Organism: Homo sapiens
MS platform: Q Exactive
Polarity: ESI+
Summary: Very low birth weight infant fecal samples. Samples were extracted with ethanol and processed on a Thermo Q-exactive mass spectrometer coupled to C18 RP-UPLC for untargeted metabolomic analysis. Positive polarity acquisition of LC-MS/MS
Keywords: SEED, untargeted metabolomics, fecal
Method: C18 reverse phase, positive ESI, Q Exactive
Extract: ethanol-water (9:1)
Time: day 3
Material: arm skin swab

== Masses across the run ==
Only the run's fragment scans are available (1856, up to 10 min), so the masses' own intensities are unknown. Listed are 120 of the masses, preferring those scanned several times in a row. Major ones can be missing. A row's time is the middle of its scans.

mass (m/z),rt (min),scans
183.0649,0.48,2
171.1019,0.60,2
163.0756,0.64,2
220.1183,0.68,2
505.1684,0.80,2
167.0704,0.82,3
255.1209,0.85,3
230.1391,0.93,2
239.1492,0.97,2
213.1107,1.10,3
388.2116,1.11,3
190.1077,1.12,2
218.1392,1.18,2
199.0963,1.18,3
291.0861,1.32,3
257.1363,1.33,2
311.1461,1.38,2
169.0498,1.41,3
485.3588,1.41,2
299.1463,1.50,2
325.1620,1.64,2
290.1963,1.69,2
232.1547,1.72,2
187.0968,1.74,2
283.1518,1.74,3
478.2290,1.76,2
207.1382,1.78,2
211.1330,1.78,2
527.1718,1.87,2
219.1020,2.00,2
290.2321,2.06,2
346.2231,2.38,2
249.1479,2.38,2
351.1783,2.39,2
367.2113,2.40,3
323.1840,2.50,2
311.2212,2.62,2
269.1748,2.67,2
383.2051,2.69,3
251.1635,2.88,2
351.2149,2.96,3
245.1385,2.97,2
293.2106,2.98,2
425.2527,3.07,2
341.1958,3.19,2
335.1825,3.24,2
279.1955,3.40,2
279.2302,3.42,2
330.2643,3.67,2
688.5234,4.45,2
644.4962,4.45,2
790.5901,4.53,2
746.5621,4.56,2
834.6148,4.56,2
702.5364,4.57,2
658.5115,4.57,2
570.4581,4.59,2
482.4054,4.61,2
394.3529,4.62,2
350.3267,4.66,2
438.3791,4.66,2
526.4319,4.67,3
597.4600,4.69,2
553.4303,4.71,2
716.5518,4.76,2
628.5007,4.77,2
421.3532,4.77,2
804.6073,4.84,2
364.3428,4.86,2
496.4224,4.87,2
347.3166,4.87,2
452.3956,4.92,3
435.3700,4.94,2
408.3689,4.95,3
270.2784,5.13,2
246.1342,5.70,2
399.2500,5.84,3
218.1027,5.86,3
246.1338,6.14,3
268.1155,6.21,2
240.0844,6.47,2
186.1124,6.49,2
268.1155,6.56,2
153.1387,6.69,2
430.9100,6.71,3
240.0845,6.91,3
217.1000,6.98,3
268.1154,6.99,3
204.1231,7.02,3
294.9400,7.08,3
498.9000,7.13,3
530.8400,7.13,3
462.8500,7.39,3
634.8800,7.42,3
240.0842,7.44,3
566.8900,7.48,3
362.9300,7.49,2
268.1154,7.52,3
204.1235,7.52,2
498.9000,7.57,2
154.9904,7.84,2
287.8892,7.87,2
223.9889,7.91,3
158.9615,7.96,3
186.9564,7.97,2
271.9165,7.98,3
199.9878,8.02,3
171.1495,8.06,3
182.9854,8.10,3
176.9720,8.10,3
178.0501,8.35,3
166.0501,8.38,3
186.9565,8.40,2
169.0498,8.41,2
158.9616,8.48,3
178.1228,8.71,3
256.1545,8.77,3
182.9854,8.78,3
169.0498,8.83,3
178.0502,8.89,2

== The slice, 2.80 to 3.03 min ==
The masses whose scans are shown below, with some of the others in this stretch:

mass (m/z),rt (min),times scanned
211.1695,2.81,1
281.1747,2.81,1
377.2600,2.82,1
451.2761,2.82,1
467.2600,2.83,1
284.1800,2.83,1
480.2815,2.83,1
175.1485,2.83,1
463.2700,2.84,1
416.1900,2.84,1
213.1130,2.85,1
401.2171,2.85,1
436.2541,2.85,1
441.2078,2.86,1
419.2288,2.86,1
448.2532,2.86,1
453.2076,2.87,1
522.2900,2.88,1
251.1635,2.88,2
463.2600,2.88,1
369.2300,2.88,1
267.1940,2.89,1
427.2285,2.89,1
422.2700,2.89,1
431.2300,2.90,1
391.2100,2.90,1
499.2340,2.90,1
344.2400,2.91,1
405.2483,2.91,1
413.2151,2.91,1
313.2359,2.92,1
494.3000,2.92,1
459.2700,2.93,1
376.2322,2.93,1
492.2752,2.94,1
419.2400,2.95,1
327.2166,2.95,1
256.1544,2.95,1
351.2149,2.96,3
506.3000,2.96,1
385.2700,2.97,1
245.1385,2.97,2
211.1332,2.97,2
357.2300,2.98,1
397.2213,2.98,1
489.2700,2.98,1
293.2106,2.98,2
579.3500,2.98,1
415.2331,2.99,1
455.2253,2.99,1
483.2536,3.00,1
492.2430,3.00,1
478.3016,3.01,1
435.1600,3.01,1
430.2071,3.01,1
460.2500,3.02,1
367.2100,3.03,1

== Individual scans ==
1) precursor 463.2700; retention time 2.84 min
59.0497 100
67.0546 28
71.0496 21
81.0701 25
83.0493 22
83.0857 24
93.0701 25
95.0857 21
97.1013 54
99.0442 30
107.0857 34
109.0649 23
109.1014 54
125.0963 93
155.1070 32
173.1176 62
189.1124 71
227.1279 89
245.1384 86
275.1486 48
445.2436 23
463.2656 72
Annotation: Ranked ion formulas (unconfirmed): C26H39O7+ 0.47. By mass alone: 109.1014 C8H13+, 107.0857 C8H11+, 97.1013 C7H13+, 95.0857 C7H11+, 93.0701 C7H9+, 83.0857 C6H11+, 81.0701 C6H9+, 67.0546 C5H7+, 59.0497 C3H7O+.

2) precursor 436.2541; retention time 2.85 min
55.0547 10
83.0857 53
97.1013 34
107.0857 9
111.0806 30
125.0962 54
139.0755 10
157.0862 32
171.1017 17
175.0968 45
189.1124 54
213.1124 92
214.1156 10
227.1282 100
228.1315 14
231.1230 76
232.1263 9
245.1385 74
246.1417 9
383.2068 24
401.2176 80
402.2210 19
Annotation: Ion formula probably C20H38NO9+.
Peaks: 55.0547 C4H7+; 83.0857 C6H11+; 97.1013 C7H13+; 107.0857 C8H11+; 111.0806 C7H11O+; 139.0755 C8H11O2+; 157.0862 C8H13O3+; 171.1017 C9H15O3+; 175.0968 C8H15O4+; 189.1124 C9H17O4+; 213.1124 C11H17O4+; 227.1282 C12H19O4+; 231.1230 C11H19O5+; 245.1385 C12H21O5+; 383.2068 C20H31O7+ (loss of 2 H2O + NH3); 401.2176 C20H33O8+ (loss of H2O + NH3)

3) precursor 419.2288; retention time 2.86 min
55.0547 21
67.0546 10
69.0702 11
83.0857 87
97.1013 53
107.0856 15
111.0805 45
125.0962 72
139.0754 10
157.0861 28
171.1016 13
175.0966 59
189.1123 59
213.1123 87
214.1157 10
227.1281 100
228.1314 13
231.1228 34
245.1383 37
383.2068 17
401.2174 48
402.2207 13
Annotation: Ion formula probably C20H35O9+.
Peaks: 55.0547 C4H7+; 67.0546 C5H7+; 69.0702 C5H9+; 83.0857 C6H11+; 97.1013 C7H13+; 107.0856 C8H11+; 111.0805 C7H11O+; 139.0754 C8H11O2+; 157.0861 C8H13O3+; 171.1016 C9H15O3+; 175.0966 C8H15O4+; 189.1123 C9H17O4+; 213.1123 C11H17O4+; 227.1281 C12H19O4+; 231.1228 C11H19O5+; 245.1383 C12H21O5+; 383.2068 C20H31O7+ (loss of 2 H2O); 401.2174 C20H33O8+ (loss of H2O)

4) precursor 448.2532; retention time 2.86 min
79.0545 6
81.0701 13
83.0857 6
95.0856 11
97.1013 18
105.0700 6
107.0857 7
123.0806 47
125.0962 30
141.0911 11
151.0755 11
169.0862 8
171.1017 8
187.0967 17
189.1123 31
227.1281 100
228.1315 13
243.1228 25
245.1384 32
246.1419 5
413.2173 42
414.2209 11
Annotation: Ion formula probably C21H38NO9+.
Peaks: 79.0545 C6H7+; 81.0701 C6H9+; 83.0857 C6H11+; 95.0856 C7H11+; 97.1013 C7H13+; 105.0700 C8H9+; 107.0857 C8H11+; 141.0911 C8H13O2+; 151.0755 C9H11O2+; 169.0862 C9H13O3+; 171.1017 C9H15O3+; 187.0967 C9H15O4+; 189.1123 C9H17O4+; 227.1281 C12H19O4+; 243.1228 C12H19O5+; 245.1384 C12H21O5+; 413.2173 C21H33O8+ (loss of H2O + NH3)

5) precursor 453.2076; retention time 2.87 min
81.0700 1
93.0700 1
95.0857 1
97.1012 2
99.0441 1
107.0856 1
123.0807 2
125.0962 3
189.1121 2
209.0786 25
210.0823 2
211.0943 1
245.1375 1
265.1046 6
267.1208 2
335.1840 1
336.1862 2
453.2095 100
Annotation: C21H34NaO9+; most likely C21H34O9 as [M+Na]+. No structure assigned. Confidence 0.87.
Peaks: 81.0700 C6H9+; 93.0700 C7H9+; 95.0857 C7H11+; 97.1012 C7H13+; 99.0441 C5H7O2+; 107.0856 C8H11+; 189.1121 C9H17O4+; 209.0786 C9H14NaO4+; 211.0943 C9H16NaO4+; 265.1046 C12H18NaO5+; 267.1208 C12H20NaO5+; 453.2095 C21H34NaO9+ (precursor)

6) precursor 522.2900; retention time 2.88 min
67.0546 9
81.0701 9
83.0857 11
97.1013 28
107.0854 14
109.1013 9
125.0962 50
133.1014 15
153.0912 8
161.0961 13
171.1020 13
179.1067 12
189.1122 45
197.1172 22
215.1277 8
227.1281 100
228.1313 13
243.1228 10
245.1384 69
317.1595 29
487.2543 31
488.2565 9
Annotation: Ion formula probably C24H44NO11+.
Peaks: 67.0546 C5H7+; 81.0701 C6H9+; 83.0857 C6H11+; 97.1013 C7H13+; 107.0854 C8H11+; 109.1013 C8H13+; 133.1014 C10H13+; 153.0912 C9H13O2+; 161.0961 C11H13O+; 171.1020 C9H15O3+; 179.1067 C11H15O2+; 189.1122 C9H17O4+; 197.1172 C11H17O3+; 215.1277 C11H19O4+; 227.1281 C12H19O4+; 243.1228 C12H19O5+; 245.1384 C12H21O5+; 317.1595 C15H25O7+; 487.2543 C24H39O10+ (loss of H2O + NH3)

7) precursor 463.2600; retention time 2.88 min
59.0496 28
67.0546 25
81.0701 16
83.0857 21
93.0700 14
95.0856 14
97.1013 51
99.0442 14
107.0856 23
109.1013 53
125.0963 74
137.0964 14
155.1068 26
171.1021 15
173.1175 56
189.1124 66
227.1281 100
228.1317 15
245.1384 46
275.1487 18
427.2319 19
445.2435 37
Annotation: By mass alone: 109.1013 C8H13+, 107.0856 C8H11+, 97.1013 C7H13+, 95.0856 C7H11+, 93.0700 C7H9+, 83.0857 C6H11+, 81.0701 C6H9+, 67.0546 C5H7+, 59.0496 C3H7O+.

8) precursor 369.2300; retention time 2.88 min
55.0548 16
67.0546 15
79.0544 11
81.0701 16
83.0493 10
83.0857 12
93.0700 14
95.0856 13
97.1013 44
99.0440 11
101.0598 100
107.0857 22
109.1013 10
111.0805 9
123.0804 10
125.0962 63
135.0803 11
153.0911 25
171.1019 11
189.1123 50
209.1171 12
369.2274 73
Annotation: Ion formula probably C20H33O6+. Confidence 0.76.
Peaks: 55.0548 C4H7+; 67.0546 C5H7+; 79.0544 C6H7+; 81.0701 C6H9+; 83.0493 C5H7O+; 83.0857 C6H11+; 93.0700 C7H9+; 95.0856 C7H11+; 97.1013 C7H13+; 99.0440 C5H7O2+; 101.0598 C5H9O2+; 107.0857 C8H11+; 109.1013 C8H13+; 111.0805 C7H11O+; 135.0803 C9H11O+; 153.0911 C9H13O2+; 171.1019 C9H15O3+; 189.1123 C9H17O4+; 209.1171 C12H17O3+; 369.2274 C20H33O6+ (precursor)

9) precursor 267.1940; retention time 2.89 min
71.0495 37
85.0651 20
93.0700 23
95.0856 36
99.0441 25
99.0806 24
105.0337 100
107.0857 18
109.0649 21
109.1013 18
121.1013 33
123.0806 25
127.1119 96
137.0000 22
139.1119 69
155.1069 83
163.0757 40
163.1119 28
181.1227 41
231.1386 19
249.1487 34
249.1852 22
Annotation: C16H27O3+; most likely C16H26O3 as [M+H]+. No structure assigned. Confidence 0.78.
Peaks: 71.0495 C4H7O+; 85.0651 C5H9O+; 93.0700 C7H9+; 95.0856 C7H11+; 99.0441 C5H7O2+; 99.0806 C6H11O+; 105.0337 C7H5O+; 107.0857 C8H11+; 109.0649 C7H9O+; 109.1013 C8H13+; 121.1013 C9H13+; 127.1119 C8H15O+; 139.1119 C9H15O+; 155.1069 C9H15O2+; 163.1119 C11H15O+; 181.1227 C11H17O2+ (loss of C5H10O); 249.1852 C16H25O2+ (loss of H2O)

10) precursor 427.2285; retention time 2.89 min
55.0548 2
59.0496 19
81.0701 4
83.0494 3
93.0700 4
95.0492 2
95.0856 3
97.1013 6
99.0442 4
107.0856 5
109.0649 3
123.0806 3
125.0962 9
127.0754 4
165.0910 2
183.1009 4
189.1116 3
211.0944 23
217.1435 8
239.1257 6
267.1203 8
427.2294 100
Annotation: Ion formula probably C20H36NaO8+.
Peaks: 55.0548 C4H7+; 59.0496 C3H7O+; 81.0701 C6H9+; 83.0494 C5H7O+; 93.0700 C7H9+; 95.0492 C6H7O+; 95.0856 C7H11+; 97.1013 C7H13+; 99.0442 C5H7O2+; 107.0856 C8H11+; 109.0649 C7H9O+; 127.0754 C7H11O2+; 165.0910 C10H13O2+; 183.1009 C10H15O3+; 189.1116 C9H17O4+; 211.0944 C9H16NaO4+; 217.1435 C11H21O4+; 239.1257 C11H20NaO4+; 267.1203 C12H20NaO5+; 427.2294 C20H36NaO8+ (precursor)

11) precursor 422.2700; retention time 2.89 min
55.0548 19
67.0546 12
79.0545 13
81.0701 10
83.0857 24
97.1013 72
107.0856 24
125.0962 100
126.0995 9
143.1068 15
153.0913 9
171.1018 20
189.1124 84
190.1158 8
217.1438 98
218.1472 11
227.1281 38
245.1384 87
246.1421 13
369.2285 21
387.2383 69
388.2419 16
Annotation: By mass alone: 107.0856 C8H11+, 97.1013 C7H13+, 83.0857 C6H11+, 81.0701 C6H9+, 79.0545 C6H7+, 67.0546 C5H7+, 55.0548 C4H7+.

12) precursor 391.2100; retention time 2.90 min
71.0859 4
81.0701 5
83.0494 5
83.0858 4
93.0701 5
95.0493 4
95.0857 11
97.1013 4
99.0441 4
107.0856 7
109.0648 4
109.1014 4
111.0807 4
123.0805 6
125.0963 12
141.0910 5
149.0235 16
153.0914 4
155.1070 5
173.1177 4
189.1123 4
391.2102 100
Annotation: Ion formula probably C20H32NaO6+. A better scan would help confirm this. Confidence 0.58.
Peaks: 71.0859 C5H11+; 81.0701 C6H9+; 83.0494 C5H7O+; 83.0858 C6H11+; 93.0701 C7H9+; 95.0493 C6H7O+; 95.0857 C7H11+; 97.1013 C7H13+; 99.0441 C5H7O2+; 107.0856 C8H11+; 109.0648 C7H9O+; 109.1014 C8H13+; 111.0807 C7H11O+; 141.0910 C8H13O2+; 149.0235 C8H5O3+; 153.0914 C9H13O2+; 155.1070 C9H15O2+; 173.1177 C9H17O3+; 189.1123 C9H17O4+; 391.2102 C20H32NaO6+ (precursor)

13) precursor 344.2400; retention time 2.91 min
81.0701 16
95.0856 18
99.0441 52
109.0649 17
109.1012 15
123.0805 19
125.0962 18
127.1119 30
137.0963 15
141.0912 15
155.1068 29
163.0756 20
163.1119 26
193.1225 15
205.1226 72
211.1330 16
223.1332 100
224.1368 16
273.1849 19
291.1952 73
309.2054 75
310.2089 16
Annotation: By mass alone: 109.1012 C8H13+, 95.0856 C7H11+, 81.0701 C6H9+.

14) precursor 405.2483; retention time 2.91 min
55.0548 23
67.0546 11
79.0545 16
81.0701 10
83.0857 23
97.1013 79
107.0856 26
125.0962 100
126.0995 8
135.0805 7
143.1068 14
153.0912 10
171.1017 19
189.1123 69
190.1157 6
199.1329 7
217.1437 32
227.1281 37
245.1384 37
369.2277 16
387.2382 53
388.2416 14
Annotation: Ion formula probably C20H37O8+.
Peaks: 55.0548 C4H7+; 67.0546 C5H7+; 79.0545 C6H7+; 81.0701 C6H9+; 83.0857 C6H11+; 97.1013 C7H13+; 107.0856 C8H11+; 135.0805 C9H11O+; 143.1068 C8H15O2+; 153.0912 C9H13O2+; 171.1017 C9H15O3+; 189.1123 C9H17O4+; 199.1329 C11H19O3+; 217.1437 C11H21O4+; 227.1281 C12H19O4+; 245.1384 C12H21O5+; 369.2277 C20H33O6+ (loss of 2 H2O); 387.2382 C20H35O7+ (loss of H2O)

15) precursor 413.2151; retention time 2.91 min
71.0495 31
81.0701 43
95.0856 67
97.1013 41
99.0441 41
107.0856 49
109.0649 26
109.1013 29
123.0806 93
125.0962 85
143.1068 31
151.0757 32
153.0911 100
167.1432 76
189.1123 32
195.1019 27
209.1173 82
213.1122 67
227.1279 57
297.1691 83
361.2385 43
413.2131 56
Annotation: Ion formula probably C19H34NaO8+. A better scan would help confirm this. Confidence 0.64.
Peaks: 71.0495 C4H7O+; 81.0701 C6H9+; 95.0856 C7H11+; 97.1013 C7H13+; 99.0441 C5H7O2+; 107.0856 C8H11+; 109.0649 C7H9O+; 109.1013 C8H13+; 143.1068 C8H15O2+; 151.0757 C9H11O2+; 153.0911 C9H13O2+; 167.1432 C11H19O+; 189.1123 C9H17O4+; 195.1019 C11H15O3+; 209.1173 C12H17O3+; 213.1122 C11H17O4+; 227.1279 C12H19O4+; 413.2131 C19H34NaO8+ (precursor)

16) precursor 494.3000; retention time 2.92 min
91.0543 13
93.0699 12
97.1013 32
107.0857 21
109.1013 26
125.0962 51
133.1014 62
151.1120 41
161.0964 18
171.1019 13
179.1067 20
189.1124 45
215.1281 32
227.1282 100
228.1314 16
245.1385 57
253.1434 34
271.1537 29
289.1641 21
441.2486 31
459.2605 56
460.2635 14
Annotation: Ion formula probably C23H44NO10+. This ion alone may not settle the call. Confidence 0.68.
Peaks: 91.0543 C7H7+; 93.0699 C7H9+; 97.1013 C7H13+; 107.0857 C8H11+; 109.1013 C8H13+; 133.1014 C10H13+; 151.1120 C10H15O+; 161.0964 C11H13O+; 171.1019 C9H15O3+; 179.1067 C11H15O2+; 189.1124 C9H17O4+; 215.1281 C11H19O4+; 227.1282 C12H19O4+; 245.1385 C12H21O5+; 253.1434 C14H21O4+; 271.1537 C14H23O5+; 289.1641 C14H25O6+; 441.2486 C23H37O8+ (loss of 2 H2O + NH3); 459.2605 C23H39O9+ (loss of H2O + NH3)

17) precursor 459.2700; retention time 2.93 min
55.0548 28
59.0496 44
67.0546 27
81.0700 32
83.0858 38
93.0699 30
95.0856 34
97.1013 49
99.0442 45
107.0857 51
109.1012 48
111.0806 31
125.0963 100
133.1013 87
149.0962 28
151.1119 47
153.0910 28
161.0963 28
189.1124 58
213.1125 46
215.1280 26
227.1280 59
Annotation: C22H39N2O8+; most likely C22H38N2O8 as [M+H]+. No structure assigned. A better scan would help confirm this. Confidence 0.83.
Peaks: 55.0548 C4H7+; 59.0496 C3H7O+; 67.0546 C5H7+; 81.0700 C6H9+; 83.0858 C6H11+; 93.0699 C7H9+; 95.0856 C7H11+; 97.1013 C7H13+; 99.0442 C5H7O2+; 107.0857 C8H11+; 109.1012 C8H13+; 111.0806 C7H11O+; 133.1013 C10H13+; 149.0962 C10H13O+; 151.1119 C10H15O+; 153.0910 C9H13O2+; 161.0963 C11H13O+; 189.1124 C9H17O4+; 213.1125 C11H17O4+; 215.1280 C11H19O4+; 227.1280 C12H19O4+

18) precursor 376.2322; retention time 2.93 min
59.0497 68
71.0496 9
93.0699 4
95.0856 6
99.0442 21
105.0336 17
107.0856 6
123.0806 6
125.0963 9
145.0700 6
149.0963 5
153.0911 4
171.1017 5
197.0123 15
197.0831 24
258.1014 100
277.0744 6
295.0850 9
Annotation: Ion formula probably C18H34NO7+. A better scan would help confirm this. Confidence 0.88.
Peaks: 59.0497 C3H7O+; 71.0496 C4H7O+; 93.0699 C7H9+; 95.0856 C7H11+; 99.0442 C5H7O2+; 105.0336 C7H5O+; 107.0856 C8H11+; 149.0963 C10H13O+; 153.0911 C9H13O2+; 171.1017 C9H15O3+; 197.0831 C13H11NO+•

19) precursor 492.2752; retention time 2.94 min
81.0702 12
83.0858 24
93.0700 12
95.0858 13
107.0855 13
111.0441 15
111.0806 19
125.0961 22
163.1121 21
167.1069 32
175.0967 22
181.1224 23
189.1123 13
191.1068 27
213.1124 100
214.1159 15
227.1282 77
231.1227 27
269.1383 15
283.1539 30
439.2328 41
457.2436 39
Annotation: Ranked ion formulas (unconfirmed): C27H42NO5S+ 0.12. By mass alone: 107.0855 C8H11+, 95.0858 C7H11+, 93.0700 C7H9+, 83.0858 C6H11+, 81.0702 C6H9+.

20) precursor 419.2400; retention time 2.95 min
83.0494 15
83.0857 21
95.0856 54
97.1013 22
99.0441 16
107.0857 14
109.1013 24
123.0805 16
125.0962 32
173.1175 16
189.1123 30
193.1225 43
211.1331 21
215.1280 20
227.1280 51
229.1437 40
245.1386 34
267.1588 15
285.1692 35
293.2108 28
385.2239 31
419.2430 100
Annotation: Ranked ion formulas (unconfirmed): C19H35N2O8+ 0.14. By mass alone: 109.1013 C8H13+, 107.0857 C8H11+, 97.1013 C7H13+, 95.0856 C7H11+, 83.0857 C6H11+.

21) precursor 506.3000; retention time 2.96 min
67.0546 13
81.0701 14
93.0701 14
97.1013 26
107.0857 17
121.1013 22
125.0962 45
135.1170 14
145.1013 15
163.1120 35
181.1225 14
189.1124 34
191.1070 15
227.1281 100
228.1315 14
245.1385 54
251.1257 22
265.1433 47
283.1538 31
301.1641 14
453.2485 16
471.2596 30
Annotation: Ion formula probably C24H44NO10+. Confidence 0.81.
Peaks: 67.0546 C5H7+; 81.0701 C6H9+; 93.0701 C7H9+; 97.1013 C7H13+; 107.0857 C8H11+; 121.1013 C9H13+; 135.1170 C10H15+; 145.1013 C11H13+; 163.1120 C11H15O+; 181.1225 C11H17O2+; 189.1124 C9H17O4+; 191.1070 C12H15O2+; 227.1281 C12H19O4+; 245.1385 C12H21O5+; 265.1433 C15H21O4+; 283.1538 C15H23O5+; 301.1641 C15H25O6+; 453.2485 C24H37O8+ (loss of 2 H2O + NH3); 471.2596 C24H39O9+ (loss of H2O + NH3)

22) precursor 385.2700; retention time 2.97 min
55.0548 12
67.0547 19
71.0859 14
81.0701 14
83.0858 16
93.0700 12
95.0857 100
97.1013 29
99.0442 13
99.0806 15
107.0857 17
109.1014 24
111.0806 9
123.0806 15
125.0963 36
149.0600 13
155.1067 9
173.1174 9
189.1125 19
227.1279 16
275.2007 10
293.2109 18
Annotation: Ion formula probably C20H37N2O5+. This ion alone may not settle the call. Confidence 0.89.
Peaks: 55.0548 C4H7+; 67.0547 C5H7+; 71.0859 C5H11+; 81.0701 C6H9+; 83.0858 C6H11+; 93.0700 C7H9+; 95.0857 C7H11+; 97.1013 C7H13+; 99.0442 C5H7O2+; 99.0806 C6H11O+; 107.0857 C8H11+; 109.1014 C8H13+; 111.0806 C7H11O+; 149.0600 C9H9O2+; 155.1067 C9H15O2+; 173.1174 C9H17O3+; 189.1125 C9H17O4+; 227.1279 C12H19O4+; 275.2007 C18H27O2+; 293.2109 C18H29O3+ (loss of C2H8N2O2)

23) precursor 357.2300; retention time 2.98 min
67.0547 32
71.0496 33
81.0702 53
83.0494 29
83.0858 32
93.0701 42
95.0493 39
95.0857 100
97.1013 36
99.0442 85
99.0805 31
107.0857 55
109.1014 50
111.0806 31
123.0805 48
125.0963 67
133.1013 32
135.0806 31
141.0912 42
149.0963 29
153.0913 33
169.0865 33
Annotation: Ion formula probably C19H33O6+. This ion alone may not settle the call. Confidence 0.68.
Peaks: 67.0547 C5H7+; 71.0496 C4H7O+; 81.0702 C6H9+; 83.0494 C5H7O+; 83.0858 C6H11+; 93.0701 C7H9+; 95.0493 C6H7O+; 95.0857 C7H11+; 97.1013 C7H13+; 99.0442 C5H7O2+; 99.0805 C6H11O+; 107.0857 C8H11+; 109.1014 C8H13+; 111.0806 C7H11O+; 133.1013 C10H13+; 135.0806 C9H11O+; 141.0912 C8H13O2+; 149.0963 C10H13O+; 153.0913 C9H13O2+; 169.0865 C9H13O3+

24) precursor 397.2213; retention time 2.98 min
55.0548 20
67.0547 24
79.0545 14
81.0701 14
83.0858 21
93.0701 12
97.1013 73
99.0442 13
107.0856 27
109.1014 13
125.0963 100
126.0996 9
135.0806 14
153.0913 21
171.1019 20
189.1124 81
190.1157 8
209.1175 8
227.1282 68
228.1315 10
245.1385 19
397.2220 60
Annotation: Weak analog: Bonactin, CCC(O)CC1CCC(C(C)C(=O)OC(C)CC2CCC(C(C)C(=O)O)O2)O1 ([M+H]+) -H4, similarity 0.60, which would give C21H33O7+. Ranked ion formulas (unconfirmed): C21H33O7+ 0.50. Under C21H33O7+: assigned ions: 245.1385 C12H21O5+, 227.1282 C12H19O4+, 209.1175 C12H17O3+, 189.1124 C9H17O4+, 171.1019 C9H15O3+, 153.0913 C9H13O2+, 135.0806 C9H11O+, 109.1014 C8H13+, 107.0856 C8H11+, 99.0442 C5H7O2+, 97.1013 C7H13+, 93.0701 C7H9+, 83.0858 C6H11+, 81.0701 C6H9+, 79.0545 C6H7+, 67.0547 C5H7+, 55.0548 C4H7+.

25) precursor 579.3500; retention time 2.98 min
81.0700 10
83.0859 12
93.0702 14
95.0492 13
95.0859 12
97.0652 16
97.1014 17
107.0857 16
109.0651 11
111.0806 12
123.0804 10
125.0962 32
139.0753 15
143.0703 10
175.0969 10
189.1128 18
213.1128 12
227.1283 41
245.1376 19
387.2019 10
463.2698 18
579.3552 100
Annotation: By mass alone: 107.0857 C8H11+, 97.1014 C7H13+, 95.0859 C7H11+, 93.0702 C7H9+, 83.0859 C6H11+, 81.0700 C6H9+.

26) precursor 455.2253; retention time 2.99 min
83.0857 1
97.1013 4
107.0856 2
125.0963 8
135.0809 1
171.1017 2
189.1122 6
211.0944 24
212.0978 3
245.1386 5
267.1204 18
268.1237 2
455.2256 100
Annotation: Ion formula probably C21H36NaO9+.
Peaks: 83.0857 C6H11+; 97.1013 C7H13+; 107.0856 C8H11+; 135.0809 C9H11O+; 171.1017 C9H15O3+; 189.1122 C9H17O4+; 211.0944 C9H16NaO4+; 245.1386 C12H21O5+; 267.1204 C12H20NaO5+; 455.2256 C21H36NaO9+ (precursor)

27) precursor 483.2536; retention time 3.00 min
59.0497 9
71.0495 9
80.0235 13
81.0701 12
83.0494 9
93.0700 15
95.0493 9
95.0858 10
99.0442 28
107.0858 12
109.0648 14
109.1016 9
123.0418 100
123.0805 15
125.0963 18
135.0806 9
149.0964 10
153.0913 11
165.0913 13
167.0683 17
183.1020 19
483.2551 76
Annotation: Ranked ion formulas (unconfirmed): C21H35N6O7+ 0.09. By mass alone: 109.1016 C8H13+, 107.0858 C8H11+, 95.0858 C7H11+, 93.0700 C7H9+, 81.0701 C6H9+, 80.0235 C3H2N3+, 59.0497 C3H7O+.

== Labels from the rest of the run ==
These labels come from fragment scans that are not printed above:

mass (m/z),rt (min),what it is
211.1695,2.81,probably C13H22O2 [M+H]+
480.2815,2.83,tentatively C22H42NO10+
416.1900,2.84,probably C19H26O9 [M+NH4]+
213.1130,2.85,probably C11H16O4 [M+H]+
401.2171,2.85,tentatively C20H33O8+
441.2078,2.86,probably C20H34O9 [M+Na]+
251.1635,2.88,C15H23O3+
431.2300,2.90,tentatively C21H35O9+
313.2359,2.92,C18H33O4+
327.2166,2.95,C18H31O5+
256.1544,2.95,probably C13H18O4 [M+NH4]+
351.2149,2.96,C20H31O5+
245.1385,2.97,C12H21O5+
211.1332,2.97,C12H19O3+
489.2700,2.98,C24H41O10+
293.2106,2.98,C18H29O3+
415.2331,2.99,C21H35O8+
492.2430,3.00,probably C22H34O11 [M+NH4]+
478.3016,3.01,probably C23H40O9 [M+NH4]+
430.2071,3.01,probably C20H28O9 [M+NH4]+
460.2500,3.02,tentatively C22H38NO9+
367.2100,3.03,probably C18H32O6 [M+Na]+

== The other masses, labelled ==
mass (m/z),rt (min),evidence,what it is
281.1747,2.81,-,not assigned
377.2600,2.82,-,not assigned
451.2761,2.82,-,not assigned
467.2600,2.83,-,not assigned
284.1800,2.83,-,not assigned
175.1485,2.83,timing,probably [M+H-2H2O]+ of the molecule that gives 211.1695 (C13H22O2)
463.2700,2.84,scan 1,not assigned
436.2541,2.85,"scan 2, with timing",probably [M+NH4]+ of the molecule that gives 441.2078 (C20H34O9)
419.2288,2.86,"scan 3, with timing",probably [M+H]+ of the molecule that gives 441.2078 (C20H34O9)
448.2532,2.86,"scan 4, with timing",probably [M+NH4]+ of the molecule that gives 453.2076 (C21H34O9)
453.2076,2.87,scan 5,probably C21H34O9 [M+Na]+
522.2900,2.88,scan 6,tentatively C24H44NO11+
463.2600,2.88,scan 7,not assigned
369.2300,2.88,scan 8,tentatively C20H33O6+
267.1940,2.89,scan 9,probably C16H26O3 [M+H]+
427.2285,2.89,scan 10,tentatively C20H36NaO8+
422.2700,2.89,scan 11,not assigned
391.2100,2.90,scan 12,tentatively C20H32NaO6+
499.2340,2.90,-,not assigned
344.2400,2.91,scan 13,not assigned
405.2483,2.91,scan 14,tentatively C20H37O8+
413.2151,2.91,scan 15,tentatively C19H34NaO8+
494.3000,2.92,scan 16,tentatively C23H44NO10+
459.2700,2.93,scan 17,probably C22H38N2O8 [M+H]+
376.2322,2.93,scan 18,tentatively C18H34NO7+
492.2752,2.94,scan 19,not assigned
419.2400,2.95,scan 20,not assigned
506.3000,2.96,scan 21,tentatively C24H44NO10+
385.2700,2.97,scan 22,tentatively C20H37N2O5+
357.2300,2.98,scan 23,tentatively C19H33O6+
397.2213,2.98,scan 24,not assigned
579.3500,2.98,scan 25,not assigned
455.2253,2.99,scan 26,tentatively C21H36NaO9+
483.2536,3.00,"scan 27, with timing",probably [M+Na]+ of the molecule that gives 478.3016 (C23H40O9)
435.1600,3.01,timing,probably [M+Na]+ of the molecule that gives 430.2071 (C20H28O9)

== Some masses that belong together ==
- At 2.81 min, 2 masses probably come from one molecule, C13H22O2: 211.1695 [M+H]+ and 175.1485 [M+H-2H2O]+.
- At 2.86 min, 3 masses probably come from one molecule, C20H34O9: 441.2078 [M+Na]+, 419.2288 [M+H]+ and 436.2541 [M+NH4]+.
- At 2.87 min, 2 masses probably come from one molecule, C21H34O9: 453.2076 [M+Na]+ and 448.2532 [M+NH4]+.
- At 3.01 min, 2 masses probably come from one molecule, C23H40O9: 478.3016 [M+NH4]+ and 483.2536 [M+Na]+.
- At 3.01 min, 2 masses probably come from one molecule, C20H28O9: 430.2071 [M+NH4]+ and 435.1600 [M+Na]+.